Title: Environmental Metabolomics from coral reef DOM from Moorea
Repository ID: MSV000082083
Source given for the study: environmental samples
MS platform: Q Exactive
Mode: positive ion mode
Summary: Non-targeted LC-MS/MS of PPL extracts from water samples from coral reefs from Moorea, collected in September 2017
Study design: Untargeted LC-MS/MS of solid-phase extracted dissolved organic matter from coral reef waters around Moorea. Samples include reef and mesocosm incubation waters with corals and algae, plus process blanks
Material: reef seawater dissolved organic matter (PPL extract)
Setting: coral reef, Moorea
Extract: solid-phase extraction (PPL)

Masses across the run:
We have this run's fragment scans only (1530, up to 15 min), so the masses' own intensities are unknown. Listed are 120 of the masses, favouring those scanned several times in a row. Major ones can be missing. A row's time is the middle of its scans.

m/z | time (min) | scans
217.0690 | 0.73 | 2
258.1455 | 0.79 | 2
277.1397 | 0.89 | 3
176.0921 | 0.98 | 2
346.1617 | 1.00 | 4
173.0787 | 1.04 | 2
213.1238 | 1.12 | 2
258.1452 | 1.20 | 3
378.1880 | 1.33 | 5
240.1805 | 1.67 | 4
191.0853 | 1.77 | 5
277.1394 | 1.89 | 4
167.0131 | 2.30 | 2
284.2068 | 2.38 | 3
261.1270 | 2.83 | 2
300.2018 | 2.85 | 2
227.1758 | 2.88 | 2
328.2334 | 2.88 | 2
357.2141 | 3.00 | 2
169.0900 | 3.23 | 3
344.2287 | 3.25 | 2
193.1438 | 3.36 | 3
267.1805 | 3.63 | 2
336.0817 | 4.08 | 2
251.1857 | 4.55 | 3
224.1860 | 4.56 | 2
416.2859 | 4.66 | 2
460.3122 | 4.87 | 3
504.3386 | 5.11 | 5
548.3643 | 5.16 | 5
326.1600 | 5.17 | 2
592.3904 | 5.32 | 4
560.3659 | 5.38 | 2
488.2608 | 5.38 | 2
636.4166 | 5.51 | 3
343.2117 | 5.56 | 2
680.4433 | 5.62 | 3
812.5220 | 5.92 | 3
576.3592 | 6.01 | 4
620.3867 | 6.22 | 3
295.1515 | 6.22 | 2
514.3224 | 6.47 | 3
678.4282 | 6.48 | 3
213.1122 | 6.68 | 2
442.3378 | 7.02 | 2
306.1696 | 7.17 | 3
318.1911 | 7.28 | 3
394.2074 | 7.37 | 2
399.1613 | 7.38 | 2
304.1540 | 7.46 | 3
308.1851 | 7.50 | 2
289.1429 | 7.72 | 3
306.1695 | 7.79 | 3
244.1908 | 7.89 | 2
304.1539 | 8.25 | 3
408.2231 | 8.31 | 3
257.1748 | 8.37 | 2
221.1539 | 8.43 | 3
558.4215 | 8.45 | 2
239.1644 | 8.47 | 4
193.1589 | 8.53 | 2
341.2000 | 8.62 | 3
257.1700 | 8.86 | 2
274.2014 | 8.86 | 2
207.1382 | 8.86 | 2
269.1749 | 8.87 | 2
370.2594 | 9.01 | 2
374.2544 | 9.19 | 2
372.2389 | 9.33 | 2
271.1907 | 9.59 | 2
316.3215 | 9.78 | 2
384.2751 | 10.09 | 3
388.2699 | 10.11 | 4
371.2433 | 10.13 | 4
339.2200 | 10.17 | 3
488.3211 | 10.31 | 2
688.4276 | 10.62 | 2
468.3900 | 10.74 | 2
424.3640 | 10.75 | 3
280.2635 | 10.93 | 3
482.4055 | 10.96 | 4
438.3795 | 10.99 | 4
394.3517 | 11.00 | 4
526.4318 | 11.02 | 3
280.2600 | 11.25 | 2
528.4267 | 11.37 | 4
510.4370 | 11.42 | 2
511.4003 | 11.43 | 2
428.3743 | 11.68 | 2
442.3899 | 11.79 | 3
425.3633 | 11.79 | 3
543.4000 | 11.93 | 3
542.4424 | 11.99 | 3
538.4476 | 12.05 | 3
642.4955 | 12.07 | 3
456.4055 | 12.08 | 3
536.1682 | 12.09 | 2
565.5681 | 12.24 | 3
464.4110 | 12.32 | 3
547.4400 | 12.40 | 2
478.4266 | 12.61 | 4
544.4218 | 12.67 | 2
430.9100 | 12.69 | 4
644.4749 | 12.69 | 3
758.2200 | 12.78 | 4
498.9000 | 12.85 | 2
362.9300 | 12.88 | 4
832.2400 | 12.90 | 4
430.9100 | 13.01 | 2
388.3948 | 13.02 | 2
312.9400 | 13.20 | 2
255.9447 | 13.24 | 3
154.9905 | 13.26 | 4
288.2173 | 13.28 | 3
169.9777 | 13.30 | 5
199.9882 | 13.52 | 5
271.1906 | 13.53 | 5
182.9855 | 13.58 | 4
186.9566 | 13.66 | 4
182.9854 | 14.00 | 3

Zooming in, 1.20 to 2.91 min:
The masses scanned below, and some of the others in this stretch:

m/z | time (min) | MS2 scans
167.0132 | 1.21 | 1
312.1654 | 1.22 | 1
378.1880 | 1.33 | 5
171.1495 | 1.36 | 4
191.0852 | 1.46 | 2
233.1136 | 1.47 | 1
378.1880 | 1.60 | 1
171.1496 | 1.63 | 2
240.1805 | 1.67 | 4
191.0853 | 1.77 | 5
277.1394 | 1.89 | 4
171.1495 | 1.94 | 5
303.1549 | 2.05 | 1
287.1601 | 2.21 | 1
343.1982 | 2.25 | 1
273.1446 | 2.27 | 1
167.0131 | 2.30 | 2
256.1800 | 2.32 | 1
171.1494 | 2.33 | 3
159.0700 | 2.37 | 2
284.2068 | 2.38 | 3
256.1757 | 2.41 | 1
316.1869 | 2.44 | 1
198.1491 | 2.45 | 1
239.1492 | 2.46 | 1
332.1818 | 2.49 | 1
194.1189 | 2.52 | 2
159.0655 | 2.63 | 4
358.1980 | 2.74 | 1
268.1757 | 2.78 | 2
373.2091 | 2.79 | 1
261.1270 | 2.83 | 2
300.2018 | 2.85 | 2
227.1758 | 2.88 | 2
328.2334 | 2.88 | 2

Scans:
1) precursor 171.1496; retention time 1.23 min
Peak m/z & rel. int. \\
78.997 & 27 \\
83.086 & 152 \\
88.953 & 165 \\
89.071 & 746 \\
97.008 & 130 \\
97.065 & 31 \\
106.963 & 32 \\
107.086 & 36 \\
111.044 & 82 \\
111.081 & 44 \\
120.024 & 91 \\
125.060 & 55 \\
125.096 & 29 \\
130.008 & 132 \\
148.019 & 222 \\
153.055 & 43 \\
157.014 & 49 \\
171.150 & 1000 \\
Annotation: Ion C9H19N2O+, likely [M+H]+ of C9H18N2O; structure open.

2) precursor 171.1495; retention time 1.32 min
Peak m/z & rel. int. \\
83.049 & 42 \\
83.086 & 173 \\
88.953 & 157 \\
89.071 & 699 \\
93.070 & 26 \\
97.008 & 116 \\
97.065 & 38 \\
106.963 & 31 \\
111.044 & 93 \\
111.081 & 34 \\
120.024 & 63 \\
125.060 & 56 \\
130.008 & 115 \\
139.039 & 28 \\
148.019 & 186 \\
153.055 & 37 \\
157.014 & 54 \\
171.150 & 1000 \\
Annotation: Ion C9H19N2O+, likely [M+H]+ of C9H18N2O; structure open.

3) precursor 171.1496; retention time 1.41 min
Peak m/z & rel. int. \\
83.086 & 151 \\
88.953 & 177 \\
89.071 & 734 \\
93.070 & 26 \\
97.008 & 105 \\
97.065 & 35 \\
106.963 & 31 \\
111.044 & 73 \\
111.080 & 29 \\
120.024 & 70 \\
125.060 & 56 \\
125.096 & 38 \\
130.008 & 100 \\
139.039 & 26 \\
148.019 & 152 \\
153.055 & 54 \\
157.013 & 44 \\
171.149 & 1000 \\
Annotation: Ion C9H19N2O+, likely [M+H]+ of C9H18N2O; structure open.

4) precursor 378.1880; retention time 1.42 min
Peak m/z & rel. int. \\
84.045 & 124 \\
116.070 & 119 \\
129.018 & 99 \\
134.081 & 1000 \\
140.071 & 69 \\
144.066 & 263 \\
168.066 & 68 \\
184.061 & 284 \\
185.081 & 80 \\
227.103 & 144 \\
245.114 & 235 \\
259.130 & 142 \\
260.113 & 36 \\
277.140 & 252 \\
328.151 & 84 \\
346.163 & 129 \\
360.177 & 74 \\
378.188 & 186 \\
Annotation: Ion C15H28N3O8+, likely [M+H]+ of C15H27N3O8; structure open. Class: Carboxylic acids and derivatives.

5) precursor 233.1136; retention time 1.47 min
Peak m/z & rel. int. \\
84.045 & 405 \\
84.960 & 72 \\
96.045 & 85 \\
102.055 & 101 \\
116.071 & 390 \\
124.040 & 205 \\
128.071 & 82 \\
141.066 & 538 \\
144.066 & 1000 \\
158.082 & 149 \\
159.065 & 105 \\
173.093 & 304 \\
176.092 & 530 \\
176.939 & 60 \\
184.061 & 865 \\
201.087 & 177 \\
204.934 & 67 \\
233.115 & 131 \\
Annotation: Ion C9H17N2O5+, likely [M+H]+ of C9H16N2O5; structure open. Class: Carboxylic acids and derivatives.

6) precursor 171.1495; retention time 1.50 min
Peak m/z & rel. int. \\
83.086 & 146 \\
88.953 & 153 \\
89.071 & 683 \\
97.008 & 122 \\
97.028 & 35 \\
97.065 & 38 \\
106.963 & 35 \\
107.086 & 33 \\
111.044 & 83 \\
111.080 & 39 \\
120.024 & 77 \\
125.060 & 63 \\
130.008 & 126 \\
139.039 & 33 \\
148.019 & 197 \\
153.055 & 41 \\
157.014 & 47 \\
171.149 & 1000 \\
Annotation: Ion C9H19N2O+, likely [M+H]+ of C9H18N2O; structure open.

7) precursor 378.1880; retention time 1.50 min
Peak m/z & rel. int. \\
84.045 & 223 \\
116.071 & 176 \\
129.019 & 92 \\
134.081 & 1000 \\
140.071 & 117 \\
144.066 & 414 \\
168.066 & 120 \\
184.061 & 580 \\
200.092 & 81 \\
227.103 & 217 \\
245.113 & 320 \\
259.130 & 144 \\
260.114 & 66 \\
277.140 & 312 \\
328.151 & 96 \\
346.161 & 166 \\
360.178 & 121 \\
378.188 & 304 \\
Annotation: Mass differences fit H2O to 360.178, CH4O to 346.161. Ion C15H28N3O8+, likely [M+H]+ of C15H27N3O8; structure open. Class: Carboxylic acids and derivatives.

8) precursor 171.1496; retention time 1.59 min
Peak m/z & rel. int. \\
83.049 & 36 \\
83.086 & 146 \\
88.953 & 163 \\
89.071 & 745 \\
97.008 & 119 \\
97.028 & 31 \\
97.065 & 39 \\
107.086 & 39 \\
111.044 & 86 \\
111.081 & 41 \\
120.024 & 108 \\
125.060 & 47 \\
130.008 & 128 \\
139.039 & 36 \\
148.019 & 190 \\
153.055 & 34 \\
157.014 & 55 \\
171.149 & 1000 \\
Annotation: Ion C9H19N2O+, likely [M+H]+ of C9H18N2O; structure open.

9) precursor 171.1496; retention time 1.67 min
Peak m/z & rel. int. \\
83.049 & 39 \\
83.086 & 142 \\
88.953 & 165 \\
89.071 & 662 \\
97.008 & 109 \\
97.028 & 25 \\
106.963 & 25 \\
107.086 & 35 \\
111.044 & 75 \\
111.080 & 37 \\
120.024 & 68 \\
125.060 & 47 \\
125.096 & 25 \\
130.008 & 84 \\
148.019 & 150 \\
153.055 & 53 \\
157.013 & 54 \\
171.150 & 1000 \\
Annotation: Ion C9H19N2O+, likely [M+H]+ of C9H18N2O; structure open.

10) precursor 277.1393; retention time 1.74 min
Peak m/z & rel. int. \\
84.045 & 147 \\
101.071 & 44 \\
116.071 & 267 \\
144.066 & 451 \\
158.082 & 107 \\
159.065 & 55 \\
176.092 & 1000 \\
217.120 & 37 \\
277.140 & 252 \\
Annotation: Ion C11H21N2O6+, likely [M+H]+ of C11H20N2O6; structure open. Class: Carboxylic acids and derivatives.
Ranked candidates for C11H20N2O6 [M+H]+:
COC(=O)CCC(NC(=O)C(N)C(C)O)C(=O)OC (in silico): 13%
not listed: 87%

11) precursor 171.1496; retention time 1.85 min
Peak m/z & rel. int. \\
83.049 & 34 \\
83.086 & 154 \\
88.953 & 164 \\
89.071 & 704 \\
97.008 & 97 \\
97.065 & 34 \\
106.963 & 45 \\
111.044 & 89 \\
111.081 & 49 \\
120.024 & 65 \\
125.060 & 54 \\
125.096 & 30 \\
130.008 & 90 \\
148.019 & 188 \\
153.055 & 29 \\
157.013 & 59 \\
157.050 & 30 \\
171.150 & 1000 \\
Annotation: Ion C9H19N2O+, likely [M+H]+ of C9H18N2O; structure open.

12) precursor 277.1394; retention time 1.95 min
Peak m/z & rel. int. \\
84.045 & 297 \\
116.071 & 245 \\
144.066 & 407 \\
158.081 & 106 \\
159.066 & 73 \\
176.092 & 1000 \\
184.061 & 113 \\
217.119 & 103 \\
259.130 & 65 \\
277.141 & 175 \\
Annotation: Ion C11H21N2O6+, likely [M+H]+ of C11H20N2O6; structure open. Class: Carboxylic acids and derivatives.
Ranked candidates for C11H20N2O6 [M+H]+:
COC(=O)CCC(NC(=O)C(N)C(C)O)C(=O)OC (in silico): 13%
not listed: 87%

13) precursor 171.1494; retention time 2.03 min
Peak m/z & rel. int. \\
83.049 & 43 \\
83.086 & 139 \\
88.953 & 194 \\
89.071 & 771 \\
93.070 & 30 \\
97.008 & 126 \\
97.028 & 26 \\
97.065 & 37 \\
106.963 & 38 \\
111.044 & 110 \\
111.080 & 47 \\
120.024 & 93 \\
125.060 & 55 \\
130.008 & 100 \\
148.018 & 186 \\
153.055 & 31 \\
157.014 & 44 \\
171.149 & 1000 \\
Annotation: Ion C9H19N2O+, likely [M+H]+ of C9H18N2O; structure open.

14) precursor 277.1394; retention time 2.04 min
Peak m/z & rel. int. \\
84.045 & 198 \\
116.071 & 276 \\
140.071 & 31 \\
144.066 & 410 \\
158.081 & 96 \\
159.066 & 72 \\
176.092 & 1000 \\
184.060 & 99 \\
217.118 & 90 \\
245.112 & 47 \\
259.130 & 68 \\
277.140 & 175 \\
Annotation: Ion C11H21N2O6+, likely [M+H]+ of C11H20N2O6; structure open. Class: Carboxylic acids and derivatives.
Ranked candidates for C11H20N2O6 [M+H]+:
COC(=O)CCC(NC(=O)C(N)C(C)O)C(=O)OC (in silico): 13%
not listed: 87%

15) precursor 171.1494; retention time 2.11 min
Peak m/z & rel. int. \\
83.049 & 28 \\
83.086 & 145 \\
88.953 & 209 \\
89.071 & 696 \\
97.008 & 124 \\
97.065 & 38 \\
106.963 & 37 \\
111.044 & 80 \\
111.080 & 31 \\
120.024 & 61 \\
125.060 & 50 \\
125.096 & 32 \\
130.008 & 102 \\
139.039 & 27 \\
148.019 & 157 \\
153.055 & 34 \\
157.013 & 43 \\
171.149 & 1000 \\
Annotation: Ion C9H19N2O+, likely [M+H]+ of C9H18N2O; structure open.

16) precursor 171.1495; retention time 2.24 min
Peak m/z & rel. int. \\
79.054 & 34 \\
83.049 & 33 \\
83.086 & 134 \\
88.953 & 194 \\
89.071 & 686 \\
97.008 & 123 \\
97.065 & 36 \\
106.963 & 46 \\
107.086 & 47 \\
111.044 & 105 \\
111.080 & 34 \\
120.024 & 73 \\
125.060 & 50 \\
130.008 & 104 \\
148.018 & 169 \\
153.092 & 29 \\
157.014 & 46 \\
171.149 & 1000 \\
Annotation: Ion C9H19N2O+, likely [M+H]+ of C9H18N2O; structure open.

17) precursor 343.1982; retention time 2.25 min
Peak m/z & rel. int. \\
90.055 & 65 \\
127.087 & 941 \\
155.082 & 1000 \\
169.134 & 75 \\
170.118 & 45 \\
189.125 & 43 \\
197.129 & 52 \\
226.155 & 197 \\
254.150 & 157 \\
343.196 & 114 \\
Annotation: Ion C15H27N4O5+, likely [M+H]+ of C15H26N4O5; structure open.
Ranked candidates for C15H26N4O5 [M+H]+:
CC(C)CC(NC(=O)C1CCCN1C(=O)CN)C(=O)NCC(=O)O (in silico): 11%
not listed: 89%

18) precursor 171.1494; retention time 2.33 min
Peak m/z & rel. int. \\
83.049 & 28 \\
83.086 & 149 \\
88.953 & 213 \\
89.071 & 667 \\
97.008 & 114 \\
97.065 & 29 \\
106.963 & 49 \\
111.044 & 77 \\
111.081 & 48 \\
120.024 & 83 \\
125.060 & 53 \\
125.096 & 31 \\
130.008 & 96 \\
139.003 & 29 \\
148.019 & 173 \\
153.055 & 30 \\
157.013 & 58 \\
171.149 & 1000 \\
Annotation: Ion C9H19N2O+, likely [M+H]+ of C9H18N2O; structure open.

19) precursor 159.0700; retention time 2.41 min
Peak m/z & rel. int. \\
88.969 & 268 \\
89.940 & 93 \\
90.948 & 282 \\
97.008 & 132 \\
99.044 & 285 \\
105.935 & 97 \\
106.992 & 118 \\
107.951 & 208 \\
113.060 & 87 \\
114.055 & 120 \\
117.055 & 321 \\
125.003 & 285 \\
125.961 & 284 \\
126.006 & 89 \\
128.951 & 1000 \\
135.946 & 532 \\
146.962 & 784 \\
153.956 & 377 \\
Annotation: Reads as inorganic or metal-containing ion. This scan alone may not settle the call.

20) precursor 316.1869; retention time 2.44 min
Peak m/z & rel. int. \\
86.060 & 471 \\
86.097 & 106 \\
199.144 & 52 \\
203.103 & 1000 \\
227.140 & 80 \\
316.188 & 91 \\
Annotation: Ion C14H26N3O5+, likely [M+H]+ of C14H25N3O5; structure open. Class: Carboxylic acids and derivatives.

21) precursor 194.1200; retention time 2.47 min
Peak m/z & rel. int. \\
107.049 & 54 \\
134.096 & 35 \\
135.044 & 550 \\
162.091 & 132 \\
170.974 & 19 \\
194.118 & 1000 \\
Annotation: Ion C11H16NO2+, likely [M+H]+ of C11H15NO2; structure open.
Ranked candidates for C11H15NO2 [M+H]+:
1,3-Benzodioxolylbutanamine, CCC(N)Cc1ccc2c(c1)OCO2: 4%
CNC(C)Cc1cccc(C(=O)O)c1 (in silico): 3%
2-phenyl-2-(propan-2-ylamino)acetic acid, CC(C)NC(C(=O)O)c1ccccc1: 3%
not listed: 90%

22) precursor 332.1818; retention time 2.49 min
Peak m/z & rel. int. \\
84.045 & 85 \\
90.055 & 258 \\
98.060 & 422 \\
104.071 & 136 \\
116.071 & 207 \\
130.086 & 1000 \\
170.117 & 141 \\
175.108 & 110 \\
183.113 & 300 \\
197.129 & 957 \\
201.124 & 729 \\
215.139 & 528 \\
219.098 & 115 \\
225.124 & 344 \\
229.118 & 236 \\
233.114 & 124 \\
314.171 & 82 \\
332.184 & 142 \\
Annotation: Ion C14H26N3O6+, likely [M+H]+ of C14H25N3O6; structure open.

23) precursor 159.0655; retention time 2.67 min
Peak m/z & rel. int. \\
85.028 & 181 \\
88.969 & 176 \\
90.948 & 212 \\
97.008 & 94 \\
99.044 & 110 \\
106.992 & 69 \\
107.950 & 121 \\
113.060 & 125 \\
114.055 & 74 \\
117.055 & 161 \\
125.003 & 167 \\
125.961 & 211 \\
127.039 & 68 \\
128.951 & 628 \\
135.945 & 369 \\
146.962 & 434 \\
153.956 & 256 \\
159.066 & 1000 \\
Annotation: Reads as inorganic or metal-containing ion.

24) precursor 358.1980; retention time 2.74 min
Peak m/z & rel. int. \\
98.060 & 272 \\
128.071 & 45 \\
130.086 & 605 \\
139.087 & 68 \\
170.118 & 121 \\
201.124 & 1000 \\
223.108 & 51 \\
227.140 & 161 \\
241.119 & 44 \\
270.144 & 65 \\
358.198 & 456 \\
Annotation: Tentative composition C16H28N3O6+.

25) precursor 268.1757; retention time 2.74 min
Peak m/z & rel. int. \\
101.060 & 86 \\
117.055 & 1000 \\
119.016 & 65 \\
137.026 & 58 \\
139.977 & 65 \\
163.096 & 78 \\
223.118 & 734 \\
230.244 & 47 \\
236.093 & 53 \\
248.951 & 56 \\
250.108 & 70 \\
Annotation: Ion C11H26NO6+, likely [M+NH4]+ of C11H22O6; structure open.
Ranked candidates for C11H22O6 [M+NH4]+:
methyl 2-[2-[2-(2-ethoxyethoxy)ethoxy]ethoxy]acetate, CCOCCOCCOCCOCC(=O)OC: 11%
not listed: 89%

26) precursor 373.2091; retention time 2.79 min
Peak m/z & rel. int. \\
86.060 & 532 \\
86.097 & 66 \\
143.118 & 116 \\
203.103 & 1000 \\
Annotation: Ion C16H29N4O6+, likely [M+H]+ of C16H28N4O6; structure open. Class: Carboxylic acids and derivatives.

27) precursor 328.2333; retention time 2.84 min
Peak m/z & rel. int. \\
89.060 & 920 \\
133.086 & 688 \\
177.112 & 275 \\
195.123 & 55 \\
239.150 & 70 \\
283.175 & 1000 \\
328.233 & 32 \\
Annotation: Mass differences fit C2H7N to 283.175. [M+NH4]+ of C14H30O7; best candidate, uncertain: CCOCCOCCOCCOCCOCCOCCO. Class: Organooxygen compounds.
Ranked candidates for C14H30O7 [M+NH4]+:
CCOCCOCCOCCOCCOCCOCCO: 63%
not listed: 37%

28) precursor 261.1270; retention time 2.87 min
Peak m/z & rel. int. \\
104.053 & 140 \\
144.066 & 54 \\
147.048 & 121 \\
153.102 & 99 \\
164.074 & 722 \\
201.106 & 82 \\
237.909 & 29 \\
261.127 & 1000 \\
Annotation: Ion C11H21N2O3S+, likely [M+H]+ of C11H20N2O3S; structure open. Class: Carboxylic acids and derivatives.
Ranked candidates for C11H20N2O3S [M+H]+:
COC(=O)C(CCSC)NC(=O)C1CCCN1 (in silico): 22%
not listed: 78%

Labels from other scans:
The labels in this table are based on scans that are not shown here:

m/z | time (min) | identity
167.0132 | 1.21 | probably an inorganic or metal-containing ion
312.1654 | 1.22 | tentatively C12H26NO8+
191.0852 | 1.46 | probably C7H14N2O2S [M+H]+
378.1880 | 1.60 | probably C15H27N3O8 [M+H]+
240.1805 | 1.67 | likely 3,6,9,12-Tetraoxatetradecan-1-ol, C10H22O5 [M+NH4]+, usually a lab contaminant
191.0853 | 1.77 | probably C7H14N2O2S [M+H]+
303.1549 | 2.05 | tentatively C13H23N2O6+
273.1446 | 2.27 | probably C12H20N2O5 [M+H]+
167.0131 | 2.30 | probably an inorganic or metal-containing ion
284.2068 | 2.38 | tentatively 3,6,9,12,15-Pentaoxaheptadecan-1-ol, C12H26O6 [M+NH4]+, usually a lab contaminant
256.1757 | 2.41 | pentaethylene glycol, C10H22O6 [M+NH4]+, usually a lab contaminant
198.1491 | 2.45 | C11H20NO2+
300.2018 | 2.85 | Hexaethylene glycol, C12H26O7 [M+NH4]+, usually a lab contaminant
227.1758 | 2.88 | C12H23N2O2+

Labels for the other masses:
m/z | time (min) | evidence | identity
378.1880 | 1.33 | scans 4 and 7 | probably C15H27N3O8 [M+H]+
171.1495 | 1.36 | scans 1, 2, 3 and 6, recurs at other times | probably C9H18N2O [M+H]+ (perhaps background, or a peak's tail)
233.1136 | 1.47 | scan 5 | probably C9H16N2O5 [M+H]+
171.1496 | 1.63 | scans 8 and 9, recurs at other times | probably C9H18N2O [M+H]+ (perhaps background, or a peak's tail)
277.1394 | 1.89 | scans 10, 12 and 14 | probably C11H20N2O6 [M+H]+
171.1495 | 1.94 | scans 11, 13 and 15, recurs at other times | probably C9H18N2O [M+H]+ (perhaps background, or a peak's tail)
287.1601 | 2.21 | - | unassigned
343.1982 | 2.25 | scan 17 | probably C15H26N4O5 [M+H]+
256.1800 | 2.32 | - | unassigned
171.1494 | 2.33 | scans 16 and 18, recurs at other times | probably C9H18N2O [M+H]+ (perhaps background, or a peak's tail)
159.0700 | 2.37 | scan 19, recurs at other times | probably an inorganic or metal-containing ion (perhaps background, or a peak's tail)
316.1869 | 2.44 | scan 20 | probably C14H25N3O5 [M+H]+
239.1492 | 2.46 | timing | probably [M+H]+ of the molecule that gives 256.1757 (pentaethylene glycol), usually a lab contaminant
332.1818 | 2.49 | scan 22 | probably C14H25N3O6 [M+H]+
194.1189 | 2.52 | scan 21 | probably C11H15NO2 [M+H]+
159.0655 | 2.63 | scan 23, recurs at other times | probably an inorganic or metal-containing ion (perhaps background, or a peak's tail)
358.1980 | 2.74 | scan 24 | tentatively C16H28N3O6+
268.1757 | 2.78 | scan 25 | probably C11H22O6 [M+NH4]+
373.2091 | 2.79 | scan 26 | probably C16H28N4O6 [M+H]+
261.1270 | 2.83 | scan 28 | probably C11H20N2O3S [M+H]+
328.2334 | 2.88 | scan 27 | tentatively CCOCCOCCOCCOCCOCCOCCO, C14H30O7 [M+NH4]+, usually a lab contaminant

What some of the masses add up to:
- At 2.41 min, 2 masses probably come from one molecule, pentaethylene glycol (C10H22O6), usually a lab contaminant: 256.1757 [M+NH4]+ and 239.1492 [M+H]+.